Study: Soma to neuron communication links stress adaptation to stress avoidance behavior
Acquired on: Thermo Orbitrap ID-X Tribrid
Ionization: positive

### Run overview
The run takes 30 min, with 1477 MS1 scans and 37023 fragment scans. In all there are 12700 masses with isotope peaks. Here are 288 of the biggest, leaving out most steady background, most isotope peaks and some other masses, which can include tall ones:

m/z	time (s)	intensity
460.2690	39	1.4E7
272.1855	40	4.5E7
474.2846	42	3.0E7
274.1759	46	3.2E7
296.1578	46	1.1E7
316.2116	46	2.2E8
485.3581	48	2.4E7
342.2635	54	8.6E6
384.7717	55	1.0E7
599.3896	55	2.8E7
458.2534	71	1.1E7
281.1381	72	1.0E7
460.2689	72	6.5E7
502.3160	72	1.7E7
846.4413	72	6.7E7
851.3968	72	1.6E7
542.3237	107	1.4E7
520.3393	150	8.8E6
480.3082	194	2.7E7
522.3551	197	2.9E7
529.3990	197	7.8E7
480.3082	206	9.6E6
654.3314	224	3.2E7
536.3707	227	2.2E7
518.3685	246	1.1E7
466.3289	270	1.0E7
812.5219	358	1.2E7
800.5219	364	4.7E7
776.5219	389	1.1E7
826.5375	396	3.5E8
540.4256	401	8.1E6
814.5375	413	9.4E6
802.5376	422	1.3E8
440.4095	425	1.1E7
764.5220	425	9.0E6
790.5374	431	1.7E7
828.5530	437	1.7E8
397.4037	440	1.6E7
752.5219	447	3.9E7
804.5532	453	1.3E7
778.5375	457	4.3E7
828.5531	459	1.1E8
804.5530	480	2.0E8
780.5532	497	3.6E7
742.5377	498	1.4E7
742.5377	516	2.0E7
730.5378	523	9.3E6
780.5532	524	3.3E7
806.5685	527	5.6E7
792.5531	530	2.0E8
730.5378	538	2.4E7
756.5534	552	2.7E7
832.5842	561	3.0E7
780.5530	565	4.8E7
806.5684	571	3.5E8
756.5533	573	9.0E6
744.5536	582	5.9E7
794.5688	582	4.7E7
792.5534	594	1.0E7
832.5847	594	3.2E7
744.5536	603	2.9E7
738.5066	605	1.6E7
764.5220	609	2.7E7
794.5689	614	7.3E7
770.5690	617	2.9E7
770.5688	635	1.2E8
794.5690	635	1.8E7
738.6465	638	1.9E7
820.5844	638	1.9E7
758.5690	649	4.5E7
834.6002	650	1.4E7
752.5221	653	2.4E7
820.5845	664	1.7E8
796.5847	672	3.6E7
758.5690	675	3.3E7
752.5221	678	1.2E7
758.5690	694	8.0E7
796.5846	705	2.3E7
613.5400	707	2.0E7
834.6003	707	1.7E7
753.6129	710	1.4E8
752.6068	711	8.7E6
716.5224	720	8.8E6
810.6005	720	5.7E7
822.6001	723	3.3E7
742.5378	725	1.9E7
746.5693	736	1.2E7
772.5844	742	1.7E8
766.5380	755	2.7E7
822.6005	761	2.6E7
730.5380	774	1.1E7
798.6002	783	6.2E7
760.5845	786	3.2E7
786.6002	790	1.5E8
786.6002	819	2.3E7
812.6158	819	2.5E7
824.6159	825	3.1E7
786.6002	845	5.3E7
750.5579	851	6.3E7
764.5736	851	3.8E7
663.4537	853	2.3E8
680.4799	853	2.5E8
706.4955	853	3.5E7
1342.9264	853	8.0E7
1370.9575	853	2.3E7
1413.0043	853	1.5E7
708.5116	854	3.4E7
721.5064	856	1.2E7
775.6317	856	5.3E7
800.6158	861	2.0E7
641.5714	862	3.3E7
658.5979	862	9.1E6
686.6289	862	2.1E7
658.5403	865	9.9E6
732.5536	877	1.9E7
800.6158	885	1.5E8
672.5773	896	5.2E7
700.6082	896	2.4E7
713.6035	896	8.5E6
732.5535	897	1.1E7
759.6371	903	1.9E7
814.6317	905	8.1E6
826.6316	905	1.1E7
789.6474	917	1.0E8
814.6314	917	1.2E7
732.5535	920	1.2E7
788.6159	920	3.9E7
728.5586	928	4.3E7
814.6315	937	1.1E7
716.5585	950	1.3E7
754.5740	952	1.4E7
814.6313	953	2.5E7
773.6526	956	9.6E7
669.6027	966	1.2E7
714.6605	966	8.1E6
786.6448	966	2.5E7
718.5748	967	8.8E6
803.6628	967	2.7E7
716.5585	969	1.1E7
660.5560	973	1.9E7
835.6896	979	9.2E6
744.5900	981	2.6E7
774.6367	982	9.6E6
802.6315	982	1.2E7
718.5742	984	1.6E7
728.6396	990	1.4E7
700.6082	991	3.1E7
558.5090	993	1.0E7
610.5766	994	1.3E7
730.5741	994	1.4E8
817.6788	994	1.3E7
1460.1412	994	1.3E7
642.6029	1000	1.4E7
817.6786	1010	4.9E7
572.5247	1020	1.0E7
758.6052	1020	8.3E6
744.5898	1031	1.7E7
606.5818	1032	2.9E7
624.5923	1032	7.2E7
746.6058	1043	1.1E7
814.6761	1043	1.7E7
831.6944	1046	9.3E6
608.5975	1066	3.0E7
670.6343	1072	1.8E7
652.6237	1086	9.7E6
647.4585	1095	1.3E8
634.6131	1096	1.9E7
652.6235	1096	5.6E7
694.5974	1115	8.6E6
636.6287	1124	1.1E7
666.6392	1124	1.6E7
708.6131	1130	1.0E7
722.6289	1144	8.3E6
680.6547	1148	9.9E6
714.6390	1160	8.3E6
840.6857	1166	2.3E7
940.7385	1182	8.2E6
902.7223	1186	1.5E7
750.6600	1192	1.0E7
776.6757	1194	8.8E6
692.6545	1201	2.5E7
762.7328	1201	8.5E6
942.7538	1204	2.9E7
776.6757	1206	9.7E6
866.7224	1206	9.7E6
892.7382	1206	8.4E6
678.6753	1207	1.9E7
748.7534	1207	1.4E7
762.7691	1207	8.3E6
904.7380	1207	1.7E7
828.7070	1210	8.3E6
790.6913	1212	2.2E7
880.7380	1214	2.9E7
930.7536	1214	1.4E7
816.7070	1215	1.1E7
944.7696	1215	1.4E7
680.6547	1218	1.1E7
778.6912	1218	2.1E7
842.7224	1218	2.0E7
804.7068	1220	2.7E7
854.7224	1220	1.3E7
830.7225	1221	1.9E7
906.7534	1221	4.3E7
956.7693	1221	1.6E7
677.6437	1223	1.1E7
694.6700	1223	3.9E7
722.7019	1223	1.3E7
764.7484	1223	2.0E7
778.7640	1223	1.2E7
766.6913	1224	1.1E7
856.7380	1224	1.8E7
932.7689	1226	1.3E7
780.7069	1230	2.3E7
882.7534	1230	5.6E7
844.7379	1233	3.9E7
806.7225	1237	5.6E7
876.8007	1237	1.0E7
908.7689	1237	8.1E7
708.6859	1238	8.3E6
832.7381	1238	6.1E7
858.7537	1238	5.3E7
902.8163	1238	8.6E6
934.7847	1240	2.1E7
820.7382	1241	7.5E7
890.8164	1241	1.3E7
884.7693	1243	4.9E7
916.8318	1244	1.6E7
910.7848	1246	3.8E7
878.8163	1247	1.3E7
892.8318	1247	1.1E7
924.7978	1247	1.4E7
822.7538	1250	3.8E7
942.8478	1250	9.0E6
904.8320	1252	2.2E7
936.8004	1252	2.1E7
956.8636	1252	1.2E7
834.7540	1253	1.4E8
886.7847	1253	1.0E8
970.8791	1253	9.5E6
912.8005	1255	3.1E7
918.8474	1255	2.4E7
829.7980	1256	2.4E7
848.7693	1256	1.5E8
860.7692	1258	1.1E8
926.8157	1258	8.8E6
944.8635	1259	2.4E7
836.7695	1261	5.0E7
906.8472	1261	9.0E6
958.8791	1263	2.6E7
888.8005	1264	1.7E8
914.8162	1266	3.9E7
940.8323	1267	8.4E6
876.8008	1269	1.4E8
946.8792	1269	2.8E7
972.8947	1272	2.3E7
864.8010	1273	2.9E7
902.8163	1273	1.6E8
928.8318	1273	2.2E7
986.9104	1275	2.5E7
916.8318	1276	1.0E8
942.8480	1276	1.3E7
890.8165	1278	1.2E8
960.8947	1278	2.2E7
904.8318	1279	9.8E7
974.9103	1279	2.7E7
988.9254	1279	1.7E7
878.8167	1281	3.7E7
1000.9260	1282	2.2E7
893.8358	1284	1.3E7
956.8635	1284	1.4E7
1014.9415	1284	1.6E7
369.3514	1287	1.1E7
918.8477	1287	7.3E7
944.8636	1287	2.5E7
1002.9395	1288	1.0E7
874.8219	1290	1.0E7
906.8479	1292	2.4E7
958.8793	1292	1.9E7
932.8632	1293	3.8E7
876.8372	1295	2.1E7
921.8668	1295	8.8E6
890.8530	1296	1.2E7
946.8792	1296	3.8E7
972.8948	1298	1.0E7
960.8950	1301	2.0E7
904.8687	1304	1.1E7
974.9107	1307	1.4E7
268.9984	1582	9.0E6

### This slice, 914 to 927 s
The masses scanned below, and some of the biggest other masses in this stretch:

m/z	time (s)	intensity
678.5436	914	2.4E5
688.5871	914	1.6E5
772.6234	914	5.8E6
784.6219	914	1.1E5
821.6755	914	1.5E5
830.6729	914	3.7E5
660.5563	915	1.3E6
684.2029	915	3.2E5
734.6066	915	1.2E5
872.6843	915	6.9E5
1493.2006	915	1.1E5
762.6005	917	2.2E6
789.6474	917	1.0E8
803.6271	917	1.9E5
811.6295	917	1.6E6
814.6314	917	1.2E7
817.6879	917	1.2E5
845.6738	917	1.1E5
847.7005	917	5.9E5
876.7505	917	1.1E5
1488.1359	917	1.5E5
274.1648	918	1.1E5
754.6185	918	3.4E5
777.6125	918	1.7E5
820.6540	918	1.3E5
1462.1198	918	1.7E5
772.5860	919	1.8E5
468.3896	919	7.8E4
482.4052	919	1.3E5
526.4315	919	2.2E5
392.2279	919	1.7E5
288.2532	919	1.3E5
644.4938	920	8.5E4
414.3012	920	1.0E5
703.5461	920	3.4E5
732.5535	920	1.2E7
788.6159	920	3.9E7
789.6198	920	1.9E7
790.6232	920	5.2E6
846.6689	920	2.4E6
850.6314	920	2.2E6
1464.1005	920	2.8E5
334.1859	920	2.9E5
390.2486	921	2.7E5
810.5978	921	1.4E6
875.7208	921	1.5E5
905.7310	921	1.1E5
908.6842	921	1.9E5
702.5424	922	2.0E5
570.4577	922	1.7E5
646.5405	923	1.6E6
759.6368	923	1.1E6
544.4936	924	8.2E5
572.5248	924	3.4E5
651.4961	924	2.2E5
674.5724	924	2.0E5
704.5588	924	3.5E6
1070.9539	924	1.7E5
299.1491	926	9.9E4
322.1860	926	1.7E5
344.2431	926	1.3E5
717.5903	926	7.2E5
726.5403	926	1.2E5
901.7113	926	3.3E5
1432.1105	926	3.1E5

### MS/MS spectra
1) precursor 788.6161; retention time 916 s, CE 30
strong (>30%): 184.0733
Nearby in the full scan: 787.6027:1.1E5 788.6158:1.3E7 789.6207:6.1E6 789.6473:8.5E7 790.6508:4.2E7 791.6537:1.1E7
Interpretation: C44H87NO8P+; most likely C44H86NO8P as [M+H]+. No structure assigned. (p = 0.99) Likely class: Glycerophospholipids.

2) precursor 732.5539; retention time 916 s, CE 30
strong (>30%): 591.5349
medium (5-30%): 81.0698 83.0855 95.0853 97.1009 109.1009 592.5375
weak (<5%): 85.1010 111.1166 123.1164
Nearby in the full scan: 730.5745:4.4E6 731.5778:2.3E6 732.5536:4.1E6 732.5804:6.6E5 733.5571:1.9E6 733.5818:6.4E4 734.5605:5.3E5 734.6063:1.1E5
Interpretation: Assigned ions: 591.5349 C38H71O4+, 109.1009 C8H13+, 95.0853 C7H11+. PE 35:1, C40H78NO8P, [M+H]+; phosphatidylethanolamine by its class-specific fragments.

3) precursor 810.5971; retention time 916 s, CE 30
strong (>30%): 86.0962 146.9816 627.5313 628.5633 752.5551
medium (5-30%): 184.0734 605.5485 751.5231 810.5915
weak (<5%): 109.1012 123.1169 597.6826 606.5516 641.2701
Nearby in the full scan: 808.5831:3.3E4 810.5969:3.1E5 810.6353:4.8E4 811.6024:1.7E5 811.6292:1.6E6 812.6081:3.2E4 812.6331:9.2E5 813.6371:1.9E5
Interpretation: Mass differences fit C3H9N to 751.5231. Ion formula C44H86NNaO8P+; adduct and structure open. This scan alone may not settle the call. (p = 0.93)

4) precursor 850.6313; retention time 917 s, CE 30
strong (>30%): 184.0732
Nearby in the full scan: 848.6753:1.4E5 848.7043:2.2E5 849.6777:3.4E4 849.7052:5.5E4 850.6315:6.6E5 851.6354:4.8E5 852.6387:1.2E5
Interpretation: C49H89NO8P+; most likely C49H88NO8P as [M+H]+. No structure assigned. (p = 0.93) Likely class: Glycerophospholipids.

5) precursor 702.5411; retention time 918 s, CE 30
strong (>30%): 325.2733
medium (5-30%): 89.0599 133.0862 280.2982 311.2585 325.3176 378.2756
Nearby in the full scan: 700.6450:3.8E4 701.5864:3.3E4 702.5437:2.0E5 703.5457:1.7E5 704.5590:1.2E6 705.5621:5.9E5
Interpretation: Assigned product ions: 378.2756 C19H41NO4P+, 325.2733 C20H37O3+. Ion formula C39H77NO7P+; adduct and structure open. (p = 0.97) Likely class: Glycerophospholipids.

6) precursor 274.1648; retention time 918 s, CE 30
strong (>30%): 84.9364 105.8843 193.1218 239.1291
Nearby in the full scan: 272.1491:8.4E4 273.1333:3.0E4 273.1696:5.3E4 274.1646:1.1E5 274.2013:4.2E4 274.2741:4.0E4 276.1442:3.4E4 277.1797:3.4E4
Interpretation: Ion formula C13H24NO5+; adduct and structure open. This scan alone may not settle the call.

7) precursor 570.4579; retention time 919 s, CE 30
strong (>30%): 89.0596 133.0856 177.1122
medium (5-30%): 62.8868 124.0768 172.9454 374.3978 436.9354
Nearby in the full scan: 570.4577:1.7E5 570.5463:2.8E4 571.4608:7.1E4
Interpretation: Assigned product ions: 177.1122 C8H17O4+, 133.0856 C6H13O3+, 89.0596 C4H9O2+. C29H64NO9+; most likely C29H60O9 as [M+NH4]+. No structure assigned. (p = 0.89) Likely class: Organooxygen compounds.

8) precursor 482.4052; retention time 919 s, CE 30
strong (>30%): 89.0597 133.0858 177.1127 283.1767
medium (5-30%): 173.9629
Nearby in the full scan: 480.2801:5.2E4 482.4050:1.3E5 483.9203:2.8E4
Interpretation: [M+NH4]+ of C25H52O7; a weak lead is CCCCCCCCCCCCCOCCOCCOCCOCCOCCOCCO or something close to it. (p = 0.52). Likely class: Organooxygen compounds.
Structure candidates for C25H52O7 [M+NH4]+, most likely first:
- 0.45 CCCCCCCCCCCCCOCCOCCOCCOCCOCCOCCO
- 0.55 none of these

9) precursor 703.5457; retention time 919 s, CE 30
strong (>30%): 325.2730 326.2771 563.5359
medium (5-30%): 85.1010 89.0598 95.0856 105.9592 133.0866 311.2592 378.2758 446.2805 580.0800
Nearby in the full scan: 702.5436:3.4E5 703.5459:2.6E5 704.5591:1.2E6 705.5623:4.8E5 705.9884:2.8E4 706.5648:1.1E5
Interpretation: Tentative composition C39H77NO7P+. (p = 0.84) Likely class: Glycerophospholipids. What was isolated is the M+1 isotope of that ion.

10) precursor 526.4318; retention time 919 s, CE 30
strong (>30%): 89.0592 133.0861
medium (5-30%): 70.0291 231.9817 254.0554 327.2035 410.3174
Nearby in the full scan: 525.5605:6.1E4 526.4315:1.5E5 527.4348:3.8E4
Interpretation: C27H60NO8+; most likely C27H56O8 as [M+NH4]+. No structure assigned. (p = 0.95) Likely class: Organooxygen compounds.

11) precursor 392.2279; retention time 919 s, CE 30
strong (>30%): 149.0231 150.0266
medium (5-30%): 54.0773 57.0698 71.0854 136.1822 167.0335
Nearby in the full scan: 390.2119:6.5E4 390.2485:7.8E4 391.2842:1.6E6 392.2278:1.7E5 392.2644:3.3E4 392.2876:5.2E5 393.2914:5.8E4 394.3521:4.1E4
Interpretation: Tentative composition C18H34NO8+. The call may need more than this one scan. (p = 0.73) The spectrum may be mixed.

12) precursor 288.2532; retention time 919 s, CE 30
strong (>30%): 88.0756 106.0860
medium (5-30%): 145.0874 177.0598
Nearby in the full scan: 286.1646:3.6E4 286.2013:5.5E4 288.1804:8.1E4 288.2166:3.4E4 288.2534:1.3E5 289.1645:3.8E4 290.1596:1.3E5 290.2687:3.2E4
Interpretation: Assigned product ions: 106.0860 C4H12NO2+, 88.0756 C4H10NO+. [M+H]+ of C16H33NO3; a weak lead is Lauryl diethanolamide, CCCCCCCCCCCC(=O)N(CCO)CCO or something close to it. (p = 0.50).
Structure candidates for C16H33NO3 [M+H]+, most likely first:
- 0.32 Lauryl diethanolamide, CCCCCCCCCCCC(=O)N(CCO)CCO
- 0.68 none of these

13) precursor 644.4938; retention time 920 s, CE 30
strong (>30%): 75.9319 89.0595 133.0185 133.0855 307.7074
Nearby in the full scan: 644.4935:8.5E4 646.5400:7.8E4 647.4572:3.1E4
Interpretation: [M+NH4]+ of C32H66O11; a weak lead is CCCCCCCCCCCCOCCOCCOCCOCCOCCOCCOCCOCCOCCOCCO or something close to it. (p = 0.52) Likely class: Organooxygen compounds.

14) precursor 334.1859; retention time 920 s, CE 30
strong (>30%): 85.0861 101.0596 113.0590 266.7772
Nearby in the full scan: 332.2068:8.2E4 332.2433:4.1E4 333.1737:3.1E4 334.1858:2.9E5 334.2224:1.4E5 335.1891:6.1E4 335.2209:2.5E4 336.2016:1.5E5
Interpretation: Ion formula C15H28NO7+; adduct and structure open. This scan alone may not settle the call. (p = 0.95)

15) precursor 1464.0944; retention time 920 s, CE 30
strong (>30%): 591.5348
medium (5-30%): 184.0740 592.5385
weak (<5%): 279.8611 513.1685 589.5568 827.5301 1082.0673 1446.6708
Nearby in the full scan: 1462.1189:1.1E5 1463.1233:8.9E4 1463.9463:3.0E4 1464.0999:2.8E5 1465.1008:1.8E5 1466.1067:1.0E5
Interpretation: Tentative composition C80H157N2O16P2+. Another ion of the same compound would help confirm this. Much of the strong signal is not assigned to this ion.

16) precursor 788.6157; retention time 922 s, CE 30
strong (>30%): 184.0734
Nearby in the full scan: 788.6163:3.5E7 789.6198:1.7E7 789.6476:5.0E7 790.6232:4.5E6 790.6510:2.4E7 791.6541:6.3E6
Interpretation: C44H87NO8P+; most likely C44H86NO8P as [M+H]+. No structure assigned. (p = 0.99) Likely class: Glycerophospholipids.

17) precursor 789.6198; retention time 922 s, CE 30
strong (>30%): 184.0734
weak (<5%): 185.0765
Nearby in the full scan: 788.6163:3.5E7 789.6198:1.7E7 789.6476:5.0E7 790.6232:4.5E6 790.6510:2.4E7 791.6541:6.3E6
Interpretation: Lipid PC 36:1 (C44H86NO8P, [M+H]+); chains and positions are not fixed. What was isolated is the M+1 isotope of that ion. (p = 0.92) The spectrum may be mixed.

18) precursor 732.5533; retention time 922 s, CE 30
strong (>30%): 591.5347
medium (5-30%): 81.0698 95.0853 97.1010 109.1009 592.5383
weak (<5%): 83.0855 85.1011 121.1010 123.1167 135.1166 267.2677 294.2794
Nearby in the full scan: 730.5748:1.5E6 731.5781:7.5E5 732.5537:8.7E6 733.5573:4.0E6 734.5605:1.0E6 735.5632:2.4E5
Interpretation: Peaks explained: 591.5347 C38H71O4+, 95.0853 C7H11+, 81.0698 C6H9+. Lipid: PE 35:1 (C40H78NO8P, [M+H]+).

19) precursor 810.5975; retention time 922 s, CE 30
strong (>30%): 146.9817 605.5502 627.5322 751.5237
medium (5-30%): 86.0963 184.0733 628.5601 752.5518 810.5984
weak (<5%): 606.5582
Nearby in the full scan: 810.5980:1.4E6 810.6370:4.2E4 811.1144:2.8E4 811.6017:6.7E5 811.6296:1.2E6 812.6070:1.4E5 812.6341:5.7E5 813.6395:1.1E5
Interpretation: Lipid PC 36:1 (C44H86NO8P, [M+Na]+); chains and positions are not fixed. Another ion of the same compound would help confirm this. (p = 0.92)

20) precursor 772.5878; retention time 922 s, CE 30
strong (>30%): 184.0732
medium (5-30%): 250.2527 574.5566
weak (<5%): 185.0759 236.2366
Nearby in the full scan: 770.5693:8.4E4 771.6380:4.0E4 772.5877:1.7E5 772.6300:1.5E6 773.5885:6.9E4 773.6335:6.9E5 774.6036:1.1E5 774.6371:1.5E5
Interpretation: C43H83NO8P+; most likely C43H82NO8P as [M+H]+. No structure assigned. (p = 0.83) Likely class: Glycerophospholipids. This scan alone may not settle the call. The spectrum may be mixed.

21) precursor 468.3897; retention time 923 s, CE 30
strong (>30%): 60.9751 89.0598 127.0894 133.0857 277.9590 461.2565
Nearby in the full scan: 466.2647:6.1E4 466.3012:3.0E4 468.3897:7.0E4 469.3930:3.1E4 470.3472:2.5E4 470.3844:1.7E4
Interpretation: Tentative composition C24H54NO7+. This scan alone may not settle the call. Much of the strong signal is not assigned to this ion.

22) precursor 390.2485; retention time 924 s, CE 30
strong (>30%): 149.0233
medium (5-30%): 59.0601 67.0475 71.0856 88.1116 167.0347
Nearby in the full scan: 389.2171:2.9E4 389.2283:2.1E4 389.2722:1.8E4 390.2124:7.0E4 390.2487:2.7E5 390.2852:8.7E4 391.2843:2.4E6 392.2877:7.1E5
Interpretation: Low-mass fragments fit 88.1116 C5H14N+, 71.0856 C5H11+, 59.0601 C2H7N2+. No formula scored well. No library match.

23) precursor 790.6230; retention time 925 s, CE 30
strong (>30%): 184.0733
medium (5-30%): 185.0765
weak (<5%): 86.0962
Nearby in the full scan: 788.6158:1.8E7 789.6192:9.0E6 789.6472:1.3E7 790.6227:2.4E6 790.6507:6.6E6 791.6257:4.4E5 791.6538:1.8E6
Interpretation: Probably PC 36:1, C44H86NO8P, as [M+H]+. What was isolated is the M+2 isotope of that ion. (p = 0.88) The spectrum may be mixed.

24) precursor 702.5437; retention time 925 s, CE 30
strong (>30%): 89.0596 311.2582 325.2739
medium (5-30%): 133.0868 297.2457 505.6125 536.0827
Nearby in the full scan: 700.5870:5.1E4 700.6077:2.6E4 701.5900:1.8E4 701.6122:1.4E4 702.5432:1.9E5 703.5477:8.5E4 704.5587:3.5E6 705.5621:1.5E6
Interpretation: A weak lead: PE 34:0, C39H78NO8P, [M+H-H2O]+. This scan alone may not settle the call. (p = 0.67)

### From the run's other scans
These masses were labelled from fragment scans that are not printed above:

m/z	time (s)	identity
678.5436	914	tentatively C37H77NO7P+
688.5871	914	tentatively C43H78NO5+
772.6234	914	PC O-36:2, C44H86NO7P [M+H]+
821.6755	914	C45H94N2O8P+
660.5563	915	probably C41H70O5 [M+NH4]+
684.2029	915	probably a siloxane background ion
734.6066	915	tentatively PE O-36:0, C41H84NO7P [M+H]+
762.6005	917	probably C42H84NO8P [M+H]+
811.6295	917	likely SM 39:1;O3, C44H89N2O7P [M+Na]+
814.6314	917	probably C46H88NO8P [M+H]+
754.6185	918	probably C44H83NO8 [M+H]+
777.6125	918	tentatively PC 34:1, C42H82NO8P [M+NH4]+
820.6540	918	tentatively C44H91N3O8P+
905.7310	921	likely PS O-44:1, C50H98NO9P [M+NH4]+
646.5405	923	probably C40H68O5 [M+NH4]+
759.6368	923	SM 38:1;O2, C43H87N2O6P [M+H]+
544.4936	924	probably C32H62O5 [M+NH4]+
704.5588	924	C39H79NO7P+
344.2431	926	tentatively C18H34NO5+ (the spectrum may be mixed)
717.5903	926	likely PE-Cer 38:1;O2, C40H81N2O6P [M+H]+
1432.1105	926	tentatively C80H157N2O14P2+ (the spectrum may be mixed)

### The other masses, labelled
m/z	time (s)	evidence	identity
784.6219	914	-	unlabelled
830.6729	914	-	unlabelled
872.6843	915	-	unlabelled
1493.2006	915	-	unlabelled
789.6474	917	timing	probably [M+NH4]+ of the molecule that gives 772.6234 (PC O-36:2)
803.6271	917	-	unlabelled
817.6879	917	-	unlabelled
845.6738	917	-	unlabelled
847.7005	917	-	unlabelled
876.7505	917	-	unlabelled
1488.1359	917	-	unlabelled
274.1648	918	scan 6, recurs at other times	probably C13H24NO5+ (perhaps background, or a peak's tail)
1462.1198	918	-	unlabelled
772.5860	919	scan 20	probably C43H82NO8P [M+H]+ (the spectrum may be mixed)
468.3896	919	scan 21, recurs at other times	tentatively C24H54NO7+ (the spectrum may be mixed) (perhaps background, or a peak's tail)
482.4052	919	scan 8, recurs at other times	tentatively CCCCCCCCCCCCCOCCOCCOCCOCCOCCOCCO or an isomer, C25H52O7 [M+NH4]+, usually a lab contaminant (perhaps background, or a peak's tail)
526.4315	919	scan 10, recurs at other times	probably C27H56O8 [M+NH4]+ (perhaps background, or a peak's tail)
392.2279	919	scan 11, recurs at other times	tentatively C18H34NO8+ (the spectrum may be mixed) (perhaps background, or a peak's tail)
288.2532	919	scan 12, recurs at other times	tentatively Lauryl diethanolamide or an isomer, C16H33NO3 [M+H]+, usually a lab contaminant (perhaps background, or a peak's tail)
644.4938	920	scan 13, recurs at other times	tentatively CCCCCCCCCCCCOCCOCCOCCOCCOCCOCCOCCOCCOCCOCCO or an isomer, C32H66O11 [M+NH4]+, usually a lab contaminant (perhaps background, or a peak's tail)
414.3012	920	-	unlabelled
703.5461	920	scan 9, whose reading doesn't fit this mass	unlabelled
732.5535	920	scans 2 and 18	PE 35:1, C40H78NO8P [M+H]+
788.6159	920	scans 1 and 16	probably C44H86NO8P [M+H]+
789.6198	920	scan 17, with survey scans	probably an isotope peak of 788.6159
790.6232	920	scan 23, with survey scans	probably an isotope peak of 788.6159
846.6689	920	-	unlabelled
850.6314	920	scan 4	probably C49H88NO8P [M+H]+
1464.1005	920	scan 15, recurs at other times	tentatively C80H157N2O16P2+ (the spectrum may be mixed) (perhaps background, or a peak's tail)
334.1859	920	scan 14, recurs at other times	probably C15H28NO7+ (perhaps background, or a peak's tail)
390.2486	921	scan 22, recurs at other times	unlabelled (perhaps background, or a peak's tail)
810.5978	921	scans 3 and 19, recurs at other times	likely PC 36:1, C44H86NO8P [M+Na]+ (perhaps background, or a peak's tail)
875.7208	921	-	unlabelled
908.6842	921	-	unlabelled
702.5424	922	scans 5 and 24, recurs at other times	tentatively PE 34:0, C39H78NO8P [M+H-H2O]+ (perhaps background, or a peak's tail)
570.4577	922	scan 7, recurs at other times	probably C29H60O9 [M+NH4]+ (perhaps background, or a peak's tail)
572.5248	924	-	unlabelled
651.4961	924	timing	probably [M+Na]+ of the molecule that gives 646.5405 (C40H68O5)
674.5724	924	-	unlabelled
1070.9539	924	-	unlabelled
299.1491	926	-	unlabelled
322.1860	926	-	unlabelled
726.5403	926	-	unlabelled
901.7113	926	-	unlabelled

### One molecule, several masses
- At 914 s, 2 masses probably come from one molecule, PC O-36:2 (C44H86NO7P): 772.6234 [M+H]+ and 789.6474 [M+NH4]+.
- At 923 s, 2 masses probably come from one molecule, C40H68O5: 646.5405 [M+NH4]+ and 651.4961 [M+Na]+.